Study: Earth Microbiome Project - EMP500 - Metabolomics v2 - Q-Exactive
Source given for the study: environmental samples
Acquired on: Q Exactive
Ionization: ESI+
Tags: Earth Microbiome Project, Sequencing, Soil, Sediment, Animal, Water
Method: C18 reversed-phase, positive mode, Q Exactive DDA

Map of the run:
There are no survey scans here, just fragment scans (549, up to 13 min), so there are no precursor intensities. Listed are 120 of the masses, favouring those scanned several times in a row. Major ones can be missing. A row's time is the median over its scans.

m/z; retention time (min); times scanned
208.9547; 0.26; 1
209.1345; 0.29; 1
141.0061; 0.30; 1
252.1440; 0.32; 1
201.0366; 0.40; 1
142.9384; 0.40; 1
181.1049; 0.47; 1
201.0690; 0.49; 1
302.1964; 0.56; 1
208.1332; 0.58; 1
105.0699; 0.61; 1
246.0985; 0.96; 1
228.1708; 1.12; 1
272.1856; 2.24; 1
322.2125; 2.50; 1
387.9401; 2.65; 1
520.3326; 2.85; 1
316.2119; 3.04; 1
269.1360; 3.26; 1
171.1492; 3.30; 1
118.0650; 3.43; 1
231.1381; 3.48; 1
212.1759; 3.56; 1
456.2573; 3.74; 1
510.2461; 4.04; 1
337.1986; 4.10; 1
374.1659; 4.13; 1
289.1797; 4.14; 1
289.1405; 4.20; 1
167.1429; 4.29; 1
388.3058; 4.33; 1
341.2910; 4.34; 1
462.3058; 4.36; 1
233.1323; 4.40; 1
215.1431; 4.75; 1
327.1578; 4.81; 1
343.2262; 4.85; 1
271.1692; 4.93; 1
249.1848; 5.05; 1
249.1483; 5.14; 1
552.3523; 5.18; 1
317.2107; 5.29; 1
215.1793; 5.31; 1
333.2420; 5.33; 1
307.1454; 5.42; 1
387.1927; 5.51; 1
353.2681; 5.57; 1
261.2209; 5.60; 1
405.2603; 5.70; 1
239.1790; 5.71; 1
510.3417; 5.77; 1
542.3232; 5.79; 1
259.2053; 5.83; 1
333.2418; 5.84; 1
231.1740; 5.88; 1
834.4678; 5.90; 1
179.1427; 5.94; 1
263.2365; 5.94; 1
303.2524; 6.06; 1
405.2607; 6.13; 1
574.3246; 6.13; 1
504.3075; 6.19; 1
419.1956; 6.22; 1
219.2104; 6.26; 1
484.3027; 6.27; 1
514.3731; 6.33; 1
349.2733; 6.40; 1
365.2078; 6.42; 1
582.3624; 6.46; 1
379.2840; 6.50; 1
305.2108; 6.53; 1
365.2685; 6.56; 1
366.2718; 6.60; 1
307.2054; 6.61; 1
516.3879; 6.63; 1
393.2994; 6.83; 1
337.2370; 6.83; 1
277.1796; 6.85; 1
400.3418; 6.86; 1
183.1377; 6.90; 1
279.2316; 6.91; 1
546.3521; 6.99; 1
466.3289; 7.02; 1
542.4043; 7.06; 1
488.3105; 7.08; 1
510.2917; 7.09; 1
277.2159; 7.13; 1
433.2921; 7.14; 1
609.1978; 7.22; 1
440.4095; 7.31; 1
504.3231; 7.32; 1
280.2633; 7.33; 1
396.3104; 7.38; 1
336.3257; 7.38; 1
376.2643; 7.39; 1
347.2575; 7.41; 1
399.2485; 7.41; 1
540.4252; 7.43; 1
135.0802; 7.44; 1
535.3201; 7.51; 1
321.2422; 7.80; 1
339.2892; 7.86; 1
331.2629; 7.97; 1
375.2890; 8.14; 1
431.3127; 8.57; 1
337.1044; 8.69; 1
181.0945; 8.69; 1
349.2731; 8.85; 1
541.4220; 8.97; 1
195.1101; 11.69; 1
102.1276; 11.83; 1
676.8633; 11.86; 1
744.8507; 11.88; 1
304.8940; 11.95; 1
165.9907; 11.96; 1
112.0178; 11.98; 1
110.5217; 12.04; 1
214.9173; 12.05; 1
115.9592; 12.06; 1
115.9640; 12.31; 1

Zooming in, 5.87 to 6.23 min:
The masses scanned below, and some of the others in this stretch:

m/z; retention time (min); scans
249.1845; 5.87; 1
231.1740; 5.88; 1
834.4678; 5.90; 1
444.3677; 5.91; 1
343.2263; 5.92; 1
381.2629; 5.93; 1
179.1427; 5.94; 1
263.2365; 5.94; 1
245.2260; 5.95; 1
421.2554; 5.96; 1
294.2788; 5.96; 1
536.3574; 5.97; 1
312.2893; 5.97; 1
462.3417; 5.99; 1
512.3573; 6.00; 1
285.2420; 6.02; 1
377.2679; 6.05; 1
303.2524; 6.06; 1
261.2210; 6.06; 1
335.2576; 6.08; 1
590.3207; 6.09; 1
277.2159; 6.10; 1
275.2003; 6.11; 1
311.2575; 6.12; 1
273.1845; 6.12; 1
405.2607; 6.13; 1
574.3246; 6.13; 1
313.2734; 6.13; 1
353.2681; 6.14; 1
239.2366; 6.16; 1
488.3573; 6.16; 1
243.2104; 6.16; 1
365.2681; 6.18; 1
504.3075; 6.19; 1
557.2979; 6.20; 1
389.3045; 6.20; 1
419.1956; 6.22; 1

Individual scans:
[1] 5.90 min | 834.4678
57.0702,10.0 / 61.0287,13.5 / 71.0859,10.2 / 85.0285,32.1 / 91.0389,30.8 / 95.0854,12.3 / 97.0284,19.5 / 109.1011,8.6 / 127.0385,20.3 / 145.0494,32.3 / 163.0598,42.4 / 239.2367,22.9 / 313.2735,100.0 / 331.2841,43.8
Likely formula C37H68O19 ([M+NH4]+, ion C37H72NO19+). Estimated probability 0.86.
Assigned peaks: 331.2841 = C19H39O4+; 313.2735 = C19H37O3+; 239.2367 = C16H31O+; 163.0598 = C6H11O5+; 145.0494 = C6H9O4+; 127.0385 = C6H7O3+; 109.1011 = C8H13+; 97.0284 = C5H5O2+; 95.0854 = C7H11+; 91.0389 = C3H7O3+; 85.0285 = C4H5O2+; 71.0859 = C5H11+; 61.0287 = C2H5O2+; 57.0702 = C4H9+

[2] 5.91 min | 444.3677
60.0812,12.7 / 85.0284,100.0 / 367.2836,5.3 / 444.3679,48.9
[M+H]+ of CAR 18:0;O, C25H49NO5 (rule-based lipid annotation). The places of the oxygens and of any double bond are not determined.
Assigned peaks: 444.3679 = C25H50NO5+ precursor; 367.2836 = C22H39O4+; 85.0284 = C4H5O2+; 60.0812 = C3H10N+

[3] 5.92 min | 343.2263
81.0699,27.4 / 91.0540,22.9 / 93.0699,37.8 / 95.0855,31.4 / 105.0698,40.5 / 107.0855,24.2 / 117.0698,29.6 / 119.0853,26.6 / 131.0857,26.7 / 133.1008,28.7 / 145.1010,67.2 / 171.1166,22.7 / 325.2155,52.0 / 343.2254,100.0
Ion formula C22H31O3+; adduct and structure open. Estimated probability 1.00.
Assigned peaks: 343.2254 = C22H31O3+ precursor; 325.2155 = C22H29O2+; 171.1166 = C13H15+; 145.1010 = C11H13+; 133.1008 = C10H13+; 131.0857 = C10H11+; 119.0853 = C9H11+; 117.0698 = C9H9+; 107.0855 = C8H11+; 105.0698 = C8H9+; 95.0855 = C7H11+; 93.0699 = C7H9+; 91.0540 = C7H7+; 81.0699 = C6H9+

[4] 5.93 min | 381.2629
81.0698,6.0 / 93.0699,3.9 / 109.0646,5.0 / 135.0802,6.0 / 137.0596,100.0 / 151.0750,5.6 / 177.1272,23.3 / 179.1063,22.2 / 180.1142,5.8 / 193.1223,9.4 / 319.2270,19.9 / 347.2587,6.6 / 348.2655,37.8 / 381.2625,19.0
Tentative composition C22H37O5+. Another ion of the same compound would help confirm this. Estimated probability 0.85.
Assigned peaks: 381.2625 = C22H37O5+ precursor; 319.2270 = C20H31O3+; 193.1223 = C12H17O2+; 179.1063 = C11H15O2+; 177.1272 = C12H17O+; 151.0750 = C9H11O2+; 137.0596 = C8H9O2+; 135.0802 = C9H11O+; 109.0646 = C7H9O+; 81.0698 = C6H9+

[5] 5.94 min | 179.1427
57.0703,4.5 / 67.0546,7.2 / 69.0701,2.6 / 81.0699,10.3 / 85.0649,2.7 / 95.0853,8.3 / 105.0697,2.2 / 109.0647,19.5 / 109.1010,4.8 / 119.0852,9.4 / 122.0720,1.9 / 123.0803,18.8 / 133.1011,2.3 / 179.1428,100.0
Ion formula C12H19O+; adduct and structure open. A better scan would help confirm this. Estimated probability 0.98.
Assigned peaks: 179.1428 = C12H19O+ precursor; 133.1011 = C10H13+; 123.0803 = C8H11O+; 119.0852 = C9H11+; 109.1010 = C8H13+; 109.0647 = C7H9O+; 105.0697 = C8H9+; 95.0853 = C7H11+; 85.0649 = C5H9O+; 81.0699 = C6H9+; 69.0701 = C5H9+; 67.0546 = C5H7+; 57.0703 = C4H9+

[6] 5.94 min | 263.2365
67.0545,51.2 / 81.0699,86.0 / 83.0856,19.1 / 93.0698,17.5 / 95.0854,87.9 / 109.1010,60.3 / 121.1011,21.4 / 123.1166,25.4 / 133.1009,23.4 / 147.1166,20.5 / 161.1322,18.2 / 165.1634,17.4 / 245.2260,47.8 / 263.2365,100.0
Ion formula C18H31O+; adduct and structure open. Estimated probability 1.00.
Assigned peaks: 263.2365 = C18H31O+ precursor; 245.2260 = C18H29+; 165.1634 = C12H21+; 161.1322 = C12H17+; 147.1166 = C11H15+; 133.1009 = C10H13+; 123.1166 = C9H15+; 121.1011 = C9H13+; 109.1010 = C8H13+; 95.0854 = C7H11+; 93.0698 = C7H9+; 83.0856 = C6H11+; 81.0699 = C6H9+; 67.0545 = C5H7+

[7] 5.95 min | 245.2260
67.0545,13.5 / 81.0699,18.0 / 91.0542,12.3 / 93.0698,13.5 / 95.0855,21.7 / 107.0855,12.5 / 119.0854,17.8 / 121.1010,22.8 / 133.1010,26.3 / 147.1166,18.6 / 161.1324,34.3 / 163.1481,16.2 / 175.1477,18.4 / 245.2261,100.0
Ion formula C18H29+; adduct and structure open. Estimated probability 1.00.
Assigned peaks: 245.2261 = C18H29+ precursor; 175.1477 = C13H19+; 163.1481 = C12H19+; 161.1324 = C12H17+; 147.1166 = C11H15+; 133.1010 = C10H13+; 121.1010 = C9H13+; 119.0854 = C9H11+; 107.0855 = C8H11+; 95.0855 = C7H11+; 93.0698 = C7H9+; 91.0542 = C7H7+; 81.0699 = C6H9+; 67.0545 = C5H7+

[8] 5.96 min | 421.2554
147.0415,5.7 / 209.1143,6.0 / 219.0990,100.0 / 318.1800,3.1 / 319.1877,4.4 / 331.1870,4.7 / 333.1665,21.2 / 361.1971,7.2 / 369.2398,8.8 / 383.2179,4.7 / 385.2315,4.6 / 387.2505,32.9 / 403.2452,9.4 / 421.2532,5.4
Tentatively the lipid FA 21:3;O4 methyl ester (C22H38O6, [M+Na]+). Estimated probability 0.61.
Assigned peaks: 421.2532 = C22H38NaO6+ precursor; 403.2452 = C22H36NaO5+; 361.1971 = C19H30NaO5+; 333.1665 = C17H26NaO5+; 331.1870 = C18H28NaO4+; 319.1877 = C17H28NaO4+; 219.0990 = C11H16NaO3+; 209.1143 = C10H18NaO3+; 147.0415 = C7H8NaO2+

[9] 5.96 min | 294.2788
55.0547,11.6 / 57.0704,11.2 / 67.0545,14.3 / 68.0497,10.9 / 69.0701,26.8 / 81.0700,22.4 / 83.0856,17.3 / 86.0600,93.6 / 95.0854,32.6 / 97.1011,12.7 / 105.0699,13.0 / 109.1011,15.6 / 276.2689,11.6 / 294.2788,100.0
Ion formula C19H36NO+; adduct and structure open. Estimated probability 0.99.
Assigned peaks: 294.2788 = C19H36NO+ precursor; 276.2689 = C19H34N+; 109.1011 = C8H13+; 105.0699 = C8H9+; 97.1011 = C7H13+; 95.0854 = C7H11+; 86.0600 = C4H8NO+; 83.0856 = C6H11+; 81.0700 = C6H9+; 69.0701 = C5H9+; 68.0497 = C4H6N+; 67.0545 = C5H7+; 57.0704 = C4H9+; 55.0547 = C4H7+

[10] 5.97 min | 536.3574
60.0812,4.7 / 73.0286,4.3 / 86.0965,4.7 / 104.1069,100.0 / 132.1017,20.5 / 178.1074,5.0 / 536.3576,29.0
[M+H]+ of C30H49NO7; a weak lead is LDGCC 20:5, CCC=CCC=CCC=CCC=CCC=CCCCC(=O)OCC(O)COC(OCC[N+](C)(C)C)C(=O)[O-] or something close to it. A better scan would help confirm this. Estimated probability 0.66.
Assigned peaks: 536.3576 = C30H50NO7+ precursor; 178.1074 = C7H16NO4+; 132.1017 = C6H14NO2+; 104.1069 = C5H14NO+; 86.0965 = C5H12N+; 73.0286 = C3H5O2+; 60.0812 = C3H10N+

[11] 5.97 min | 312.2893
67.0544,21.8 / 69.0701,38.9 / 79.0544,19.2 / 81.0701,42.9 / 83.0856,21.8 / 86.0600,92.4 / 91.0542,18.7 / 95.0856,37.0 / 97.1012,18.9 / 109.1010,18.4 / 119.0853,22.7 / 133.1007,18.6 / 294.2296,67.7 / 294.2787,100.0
Tentatively the lipid SPB 19:2;O2 (C19H37NO2, [M+H]+). Estimated probability 0.84.
Assigned peaks: 294.2787 = C19H36NO+; 133.1007 = C10H13+; 119.0853 = C9H11+; 109.1010 = C8H13+; 97.1012 = C7H13+; 95.0856 = C7H11+; 91.0542 = C7H7+; 86.0600 = C4H8NO+; 83.0856 = C6H11+; 81.0701 = C6H9+; 79.0544 = C6H7+; 69.0701 = C5H9+; 67.0544 = C5H7+

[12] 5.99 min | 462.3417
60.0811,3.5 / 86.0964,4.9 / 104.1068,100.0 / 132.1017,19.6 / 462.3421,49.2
[M+H]+ of C24H47NO7; a weak lead is LDGCC 14:0, CCCCCCCCCCCCCC(=O)OCC(O)COC(OCC[N+](C)(C)C)C(=O)[O-] or something close to it. Estimated probability 0.63.
Assigned peaks: 462.3421 = C24H48NO7+ precursor; 132.1017 = C6H14NO2+; 104.1068 = C5H14NO+; 86.0964 = C5H12N+

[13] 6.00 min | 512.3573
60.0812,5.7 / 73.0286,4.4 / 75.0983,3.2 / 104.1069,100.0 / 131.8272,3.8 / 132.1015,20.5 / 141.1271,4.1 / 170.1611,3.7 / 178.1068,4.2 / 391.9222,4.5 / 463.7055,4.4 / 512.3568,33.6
[M+H]+ of C28H49NO7; probably LDGCC 18:3, CCC=CCC=CCC=CCCCCCCCC(=O)OCC(O)COC(OCC[N+](C)(C)C)C(=O)[O-] or a near isomer. A better scan would help confirm this. Estimated probability 0.77.
Candidates for C28H49NO7 [M+H]+, with the chance of each: LDGCC 18:3, CCC=CCC=CCC=CCCCCCCCC(=O)OCC(O)COC(OCC[N+](C)(C)C)C(=O)[O-]: 33%; something else: 67%
Assigned peaks: 512.3568 = C28H50NO7+ precursor; 178.1068 = C7H16NO4+; 141.1271 = C9H17O+; 132.1015 = C6H14NO2+; 104.1069 = C5H14NO+; 73.0286 = C3H5O2+; 60.0812 = C3H10N+

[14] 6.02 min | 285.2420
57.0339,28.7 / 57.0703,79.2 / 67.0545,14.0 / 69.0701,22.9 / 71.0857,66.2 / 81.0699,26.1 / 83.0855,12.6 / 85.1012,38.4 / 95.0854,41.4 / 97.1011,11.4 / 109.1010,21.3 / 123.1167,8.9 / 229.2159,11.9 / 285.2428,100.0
Ion formula C17H33O3+; adduct and structure open. Estimated probability 1.00.
Assigned peaks: 285.2428 = C17H33O3+ precursor; 229.2159 = C14H29O2+; 123.1167 = C9H15+; 109.1010 = C8H13+; 97.1011 = C7H13+; 95.0854 = C7H11+; 85.1012 = C6H13+; 83.0855 = C6H11+; 81.0699 = C6H9+; 71.0857 = C5H11+; 69.0701 = C5H9+; 67.0545 = C5H7+; 57.0703 = C4H9+; 57.0339 = C3H5O+

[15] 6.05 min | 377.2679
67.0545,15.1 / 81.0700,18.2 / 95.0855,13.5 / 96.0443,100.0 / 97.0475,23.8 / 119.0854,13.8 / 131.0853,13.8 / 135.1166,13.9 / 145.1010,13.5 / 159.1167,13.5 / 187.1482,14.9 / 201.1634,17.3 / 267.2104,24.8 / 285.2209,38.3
Ion formula C23H37O4+; adduct and structure open. A better scan would help confirm this. Estimated probability 0.95.
Assigned peaks: 285.2209 = C20H29O+; 267.2104 = C20H27+; 201.1634 = C15H21+; 187.1482 = C14H19+; 159.1167 = C12H15+; 145.1010 = C11H13+; 135.1166 = C10H15+; 131.0853 = C10H11+; 119.0854 = C9H11+; 95.0855 = C7H11+; 81.0700 = C6H9+; 67.0545 = C5H7+

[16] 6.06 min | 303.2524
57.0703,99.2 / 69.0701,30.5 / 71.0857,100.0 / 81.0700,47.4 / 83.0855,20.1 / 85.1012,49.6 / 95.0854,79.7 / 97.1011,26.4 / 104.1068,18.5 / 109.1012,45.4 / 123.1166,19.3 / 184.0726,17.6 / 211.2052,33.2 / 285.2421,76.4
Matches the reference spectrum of MG 14:0: C17H34O4, ion [M+H]+. Branching and the place of the chain on the backbone are not determined.
Assigned peaks: 285.2421 = C17H33O3+; 211.2052 = C14H27O+; 123.1166 = C9H15+; 109.1012 = C8H13+; 97.1011 = C7H13+; 95.0854 = C7H11+; 85.1012 = C6H13+; 83.0855 = C6H11+; 81.0700 = C6H9+; 71.0857 = C5H11+; 69.0701 = C5H9+; 57.0703 = C4H9+

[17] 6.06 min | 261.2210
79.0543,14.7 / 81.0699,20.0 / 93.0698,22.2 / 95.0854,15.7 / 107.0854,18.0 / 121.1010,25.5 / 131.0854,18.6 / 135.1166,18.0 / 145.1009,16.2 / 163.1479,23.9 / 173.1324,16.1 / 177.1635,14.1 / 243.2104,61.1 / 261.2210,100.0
Ion formula C18H29O+; adduct and structure open. Estimated probability 1.00. Likely class: Fatty Acyls.
Assigned peaks: 261.2210 = C18H29O+ precursor; 243.2104 = C18H27+; 177.1635 = C13H21+; 173.1324 = C13H17+; 163.1479 = C12H19+; 145.1009 = C11H13+; 135.1166 = C10H15+; 131.0854 = C10H11+; 121.1010 = C9H13+; 107.0854 = C8H11+; 95.0854 = C7H11+; 93.0698 = C7H9+; 81.0699 = C6H9+; 79.0543 = C6H7+

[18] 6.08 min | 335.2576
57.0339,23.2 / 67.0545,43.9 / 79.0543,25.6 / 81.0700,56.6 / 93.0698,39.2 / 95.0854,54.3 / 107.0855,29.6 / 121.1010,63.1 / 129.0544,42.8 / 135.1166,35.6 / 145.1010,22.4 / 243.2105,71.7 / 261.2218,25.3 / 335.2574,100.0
Ion formula C21H35O3+; adduct and structure open. Estimated probability 1.00.
Assigned peaks: 335.2574 = C21H35O3+ precursor; 261.2218 = C18H29O+; 243.2105 = C18H27+; 145.1010 = C11H13+; 135.1166 = C10H15+; 129.0544 = C6H9O3+; 121.1010 = C9H13+; 107.0855 = C8H11+; 95.0854 = C7H11+; 93.0698 = C7H9+; 81.0700 = C6H9+; 79.0543 = C6H7+; 67.0545 = C5H7+; 57.0339 = C3H5O+

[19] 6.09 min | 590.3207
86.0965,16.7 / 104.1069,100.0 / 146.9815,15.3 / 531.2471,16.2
Tentatively the lipid LPC 22:6 (C30H50NO7P, [M+Na]+). Estimated probability 0.68.
Assigned peaks: 531.2471 = C27H41NaO7P+; 146.9815 = C2H5NaO4P+; 104.1069 = C5H14NO+; 86.0965 = C5H12N+

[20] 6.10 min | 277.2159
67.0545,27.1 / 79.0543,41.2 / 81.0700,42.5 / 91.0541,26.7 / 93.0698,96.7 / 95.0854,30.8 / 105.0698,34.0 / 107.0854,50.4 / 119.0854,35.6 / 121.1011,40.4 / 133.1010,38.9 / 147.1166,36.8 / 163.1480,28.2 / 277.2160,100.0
Ion formula C18H29O2+; adduct and structure open. Estimated probability 1.00.
Assigned peaks: 277.2160 = C18H29O2+ precursor; 163.1480 = C12H19+; 147.1166 = C11H15+; 133.1010 = C10H13+; 121.1011 = C9H13+; 119.0854 = C9H11+; 107.0854 = C8H11+; 105.0698 = C8H9+; 95.0854 = C7H11+; 93.0698 = C7H9+; 91.0541 = C7H7+; 81.0700 = C6H9+; 79.0543 = C6H7+; 67.0545 = C5H7+

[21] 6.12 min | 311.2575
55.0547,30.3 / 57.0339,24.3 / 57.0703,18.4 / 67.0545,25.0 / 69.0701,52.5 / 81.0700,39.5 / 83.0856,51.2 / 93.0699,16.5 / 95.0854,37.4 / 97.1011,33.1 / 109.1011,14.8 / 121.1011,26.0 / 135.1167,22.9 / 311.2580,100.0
Likely formula C19H36O4 ([M+H-H2O]+, ion C19H35O3+). Estimated probability 0.89. Likely class: Glycerolipids.
Assigned peaks: 311.2580 = C19H35O3+ precursor; 135.1167 = C10H15+; 121.1011 = C9H13+; 109.1011 = C8H13+; 97.1011 = C7H13+; 95.0854 = C7H11+; 93.0699 = C7H9+; 83.0856 = C6H11+; 81.0700 = C6H9+; 69.0701 = C5H9+; 67.0545 = C5H7+; 57.0703 = C4H9+; 57.0339 = C3H5O+; 55.0547 = C4H7+

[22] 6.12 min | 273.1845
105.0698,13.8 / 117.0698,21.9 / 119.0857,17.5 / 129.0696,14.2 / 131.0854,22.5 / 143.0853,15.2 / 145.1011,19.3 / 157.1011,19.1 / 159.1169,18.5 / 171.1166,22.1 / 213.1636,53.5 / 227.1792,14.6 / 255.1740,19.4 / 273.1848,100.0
Ion formula C18H25O2+; adduct and structure open. Estimated probability 1.00.
Assigned peaks: 273.1848 = C18H25O2+ precursor; 255.1740 = C18H23O+; 227.1792 = C17H23+; 213.1636 = C16H21+; 171.1166 = C13H15+; 159.1169 = C12H15+; 157.1011 = C12H13+; 145.1011 = C11H13+; 143.0853 = C11H11+; 131.0854 = C10H11+; 129.0696 = C10H9+; 119.0857 = C9H11+; 117.0698 = C9H9+; 105.0698 = C8H9+

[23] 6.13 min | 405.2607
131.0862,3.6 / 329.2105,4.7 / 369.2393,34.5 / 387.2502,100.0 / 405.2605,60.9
Likely formula C22H38O5 ([M+Na]+, ion C22H38NaO5+). Estimated probability 0.78.
Candidates for C22H38O5 [M+Na]+, with the chance of each: misoprostol, CCCCC(C)(O)CC=CC1C(O)CC(=O)C1CCCCCCC(=O)OC: 26%; 16,16-dimethyl Prostaglandin E1, CCCCC(C)(C)C(O)C=CC1C(O)CC(=O)C1CCCCCCC(=O)O: 9%; CC=C1CC(O)C(C=CC(O)CCCC(C)O)C1CCCCCCC(=O)O: 7%; 1a,1b-dihomo Prostaglandin E1, CCCCCC(O)C=CC1C(O)CC(=O)C1CCCCCCCCC(=O)O: 6%; something else: 52%
Assigned peaks: 405.2605 = C22H38NaO5+ precursor; 387.2502 = C22H36NaO4+

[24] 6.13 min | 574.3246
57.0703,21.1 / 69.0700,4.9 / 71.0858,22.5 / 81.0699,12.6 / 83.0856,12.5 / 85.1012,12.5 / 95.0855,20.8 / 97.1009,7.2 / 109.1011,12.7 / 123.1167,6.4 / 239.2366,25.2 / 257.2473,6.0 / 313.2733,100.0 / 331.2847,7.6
Tentatively the lipid SQMG 16:0 (C25H48O11S, [M+NH4]+). Estimated probability 0.68.
Assigned peaks: 331.2847 = C19H39O4+; 313.2733 = C19H37O3+; 257.2473 = C16H33O2+; 239.2366 = C16H31O+; 123.1167 = C9H15+; 109.1011 = C8H13+; 97.1009 = C7H13+; 95.0855 = C7H11+; 85.1012 = C6H13+; 83.0856 = C6H11+; 81.0699 = C6H9+; 71.0858 = C5H11+; 69.0700 = C5H9+; 57.0703 = C4H9+

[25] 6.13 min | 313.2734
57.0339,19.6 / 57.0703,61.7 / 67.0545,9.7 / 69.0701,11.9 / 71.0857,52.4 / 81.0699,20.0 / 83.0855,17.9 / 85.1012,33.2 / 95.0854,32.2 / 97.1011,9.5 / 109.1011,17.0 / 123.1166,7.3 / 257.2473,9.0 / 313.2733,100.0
Ion formula C19H37O3+; adduct and structure open. Estimated probability 1.00.
Assigned peaks: 313.2733 = C19H37O3+ precursor; 257.2473 = C16H33O2+; 123.1166 = C9H15+; 109.1011 = C8H13+; 97.1011 = C7H13+; 95.0854 = C7H11+; 85.1012 = C6H13+; 83.0855 = C6H11+; 81.0699 = C6H9+; 71.0857 = C5H11+; 69.0701 = C5H9+; 67.0545 = C5H7+; 57.0703 = C4H9+; 57.0339 = C3H5O+

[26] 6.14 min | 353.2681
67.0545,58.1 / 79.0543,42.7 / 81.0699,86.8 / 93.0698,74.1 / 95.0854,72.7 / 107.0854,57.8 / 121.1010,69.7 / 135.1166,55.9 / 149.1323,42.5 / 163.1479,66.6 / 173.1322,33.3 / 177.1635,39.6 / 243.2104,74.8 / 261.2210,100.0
Tentatively the lipid MG 18:3 (C21H36O4, [M+H]+). Estimated probability 0.57.
Assigned peaks: 261.2210 = C18H29O+; 243.2104 = C18H27+; 177.1635 = C13H21+; 173.1322 = C13H17+; 163.1479 = C12H19+; 149.1323 = C11H17+; 135.1166 = C10H15+; 121.1010 = C9H13+; 107.0854 = C8H11+; 95.0854 = C7H11+; 93.0698 = C7H9+; 81.0699 = C6H9+; 79.0543 = C6H7+; 67.0545 = C5H7+

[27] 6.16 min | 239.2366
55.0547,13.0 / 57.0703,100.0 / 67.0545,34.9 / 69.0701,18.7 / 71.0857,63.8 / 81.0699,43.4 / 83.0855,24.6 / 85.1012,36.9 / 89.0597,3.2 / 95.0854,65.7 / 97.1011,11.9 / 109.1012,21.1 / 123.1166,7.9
Ion formula C16H31O+; adduct and structure open. Estimated probability 1.00.
Assigned peaks: 123.1166 = C9H15+; 109.1012 = C8H13+; 97.1011 = C7H13+; 95.0854 = C7H11+; 85.1012 = C6H13+; 83.0855 = C6H11+; 81.0699 = C6H9+; 71.0857 = C5H11+; 69.0701 = C5H9+; 67.0545 = C5H7+; 57.0703 = C4H9+; 55.0547 = C4H7+

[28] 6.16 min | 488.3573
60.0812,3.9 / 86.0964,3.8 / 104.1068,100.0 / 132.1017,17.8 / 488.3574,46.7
[M+H]+ of C26H49NO7; probably CCCCCCC=CCCCCCCCC(=O)OCC(O)COC(OCC[N+](C)(C)C)C(=O)[O-] or a near isomer. Estimated probability 0.77.
Assigned peaks: 488.3574 = C26H50NO7+ precursor; 132.1017 = C6H14NO2+; 104.1068 = C5H14NO+

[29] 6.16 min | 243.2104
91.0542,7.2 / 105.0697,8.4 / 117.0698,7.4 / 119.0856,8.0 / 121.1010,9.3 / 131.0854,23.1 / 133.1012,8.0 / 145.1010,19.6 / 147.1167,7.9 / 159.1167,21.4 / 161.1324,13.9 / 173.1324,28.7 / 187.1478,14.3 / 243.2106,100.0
Ion formula C18H27+; adduct and structure open. Estimated probability 1.00.
Assigned peaks: 243.2106 = C18H27+ precursor; 187.1478 = C14H19+; 173.1324 = C13H17+; 161.1324 = C12H17+; 159.1167 = C12H15+; 147.1167 = C11H15+; 145.1010 = C11H13+; 133.1012 = C10H13+; 131.0854 = C10H11+; 121.1010 = C9H13+; 119.0856 = C9H11+; 117.0698 = C9H9+; 105.0697 = C8H9+; 91.0542 = C7H7+

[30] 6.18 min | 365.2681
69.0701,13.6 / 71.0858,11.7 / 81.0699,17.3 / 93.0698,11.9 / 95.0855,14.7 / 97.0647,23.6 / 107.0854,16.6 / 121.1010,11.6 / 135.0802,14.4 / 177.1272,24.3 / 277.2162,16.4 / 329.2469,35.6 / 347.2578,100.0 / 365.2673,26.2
Likely formula C22H36O4 ([M+H]+, ion C22H37O4+). Estimated probability 0.80.
Assigned peaks: 365.2673 = C22H37O4+ precursor; 347.2578 = C22H35O3+; 329.2469 = C22H33O2+; 277.2162 = C18H29O2+; 177.1272 = C12H17O+; 135.0802 = C9H11O+; 121.1010 = C9H13+; 107.0854 = C8H11+; 97.0647 = C6H9O+; 95.0855 = C7H11+; 93.0698 = C7H9+; 81.0699 = C6H9+; 71.0858 = C5H11+; 69.0701 = C5H9+

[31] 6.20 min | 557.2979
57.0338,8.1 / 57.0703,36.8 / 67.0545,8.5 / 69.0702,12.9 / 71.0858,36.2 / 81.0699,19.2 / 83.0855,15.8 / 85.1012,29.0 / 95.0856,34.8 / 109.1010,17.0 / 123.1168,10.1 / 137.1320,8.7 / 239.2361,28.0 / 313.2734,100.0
Elutes with scan 24, and the two masses fit one molecule, C25H48O11S, as [M+NH4]+ there and [M+H]+ here. Probably SQMG 16:0, C25H48O11S, as [M+H]+. Estimated probability 0.73.
Assigned peaks: 313.2734 = C19H37O3+; 239.2361 = C16H31O+; 137.1320 = C10H17+; 123.1168 = C9H15+; 109.1010 = C8H13+; 95.0856 = C7H11+; 85.1012 = C6H13+; 83.0855 = C6H11+; 81.0699 = C6H9+; 71.0858 = C5H11+; 69.0702 = C5H9+; 67.0545 = C5H7+; 57.0703 = C4H9+; 57.0338 = C3H5O+

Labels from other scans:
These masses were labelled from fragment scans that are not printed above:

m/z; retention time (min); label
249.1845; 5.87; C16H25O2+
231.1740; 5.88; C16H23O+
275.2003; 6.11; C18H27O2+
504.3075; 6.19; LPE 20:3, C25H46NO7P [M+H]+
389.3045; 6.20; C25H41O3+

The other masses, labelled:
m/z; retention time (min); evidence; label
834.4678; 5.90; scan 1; probably C37H68O19 [M+NH4]+
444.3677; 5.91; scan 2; CAR 18:0;O, C25H49NO5 [M+H]+
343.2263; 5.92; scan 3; C22H31O3+
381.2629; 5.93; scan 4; tentatively C22H37O5+
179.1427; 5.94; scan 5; probably C12H19O+
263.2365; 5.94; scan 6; C18H31O+
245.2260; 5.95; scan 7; C18H29+
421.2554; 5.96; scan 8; tentatively FA 21:3;O4 methyl ester, C22H38O6 [M+Na]+
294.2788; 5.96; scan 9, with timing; probably [M+H-H2O]+ of the molecule that gives 312.2893 (tentatively SPB 19:2;O2)
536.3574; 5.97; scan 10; tentatively LDGCC 20:5 or an isomer, C30H49NO7 [M+H]+
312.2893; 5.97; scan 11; tentatively SPB 19:2;O2, C19H37NO2 [M+H]+
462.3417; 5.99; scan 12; tentatively LDGCC 14:0 or an isomer, C24H47NO7 [M+H]+
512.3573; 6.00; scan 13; likely LDGCC 18:3 or an isomer, C28H49NO7 [M+H]+
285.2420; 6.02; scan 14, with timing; probably [M+H-H2O]+ of the molecule that gives 303.2524 (putatively MG 14:0)
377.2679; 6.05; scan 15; probably C23H37O4+
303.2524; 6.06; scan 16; putatively MG 14:0, C17H34O4 [M+H]+
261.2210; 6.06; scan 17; C18H29O+
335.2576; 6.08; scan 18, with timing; probably [M+H-H2O]+ of the molecule that gives 353.2681 (tentatively MG 18:3)
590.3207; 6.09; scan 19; tentatively LPC 22:6, C30H50NO7P [M+Na]+
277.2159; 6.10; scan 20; C18H29O2+
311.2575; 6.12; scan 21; probably C19H36O4 [M+H-H2O]+
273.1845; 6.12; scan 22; C18H25O2+
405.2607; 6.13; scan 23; probably C22H38O5 [M+Na]+
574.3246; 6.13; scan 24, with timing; probably [M+NH4]+ of the molecule that gives 557.2979 (likely SQMG 16:0)
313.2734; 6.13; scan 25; C19H37O3+
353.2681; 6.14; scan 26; tentatively MG 18:3, C21H36O4 [M+H]+
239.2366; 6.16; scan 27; C16H31O+
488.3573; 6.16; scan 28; likely CCCCCCC=CCCCCCCCC(=O)OCC(O)COC(OCC[N+](C)(C)C)C(=O)[O-] or an isomer, C26H49NO7 [M+H]+
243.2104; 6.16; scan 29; C18H27+
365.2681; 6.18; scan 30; probably C22H36O4 [M+H]+
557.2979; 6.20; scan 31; likely SQMG 16:0, C25H48O11S [M+H]+
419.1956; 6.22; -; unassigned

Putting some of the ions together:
- At 5.97 min, 2 masses probably come from one molecule, tentatively SPB 19:2;O2 (C19H37NO2): 312.2893 [M+H]+ and 294.2788 [M+H-H2O]+.
- At 6.06 min, 2 masses probably come from one molecule, putatively MG 14:0 (C17H34O4): 303.2524 [M+H]+ and 285.2420 [M+H-H2O]+.
- At 6.14 min, 2 masses probably come from one molecule, tentatively MG 18:3 (C21H36O4): 353.2681 [M+H]+ and 335.2576 [M+H-H2O]+.
- At 6.20 min, 2 masses probably come from one molecule, likely SQMG 16:0 (C25H48O11S): 557.2979 [M+H]+ and 574.3246 [M+NH4]+.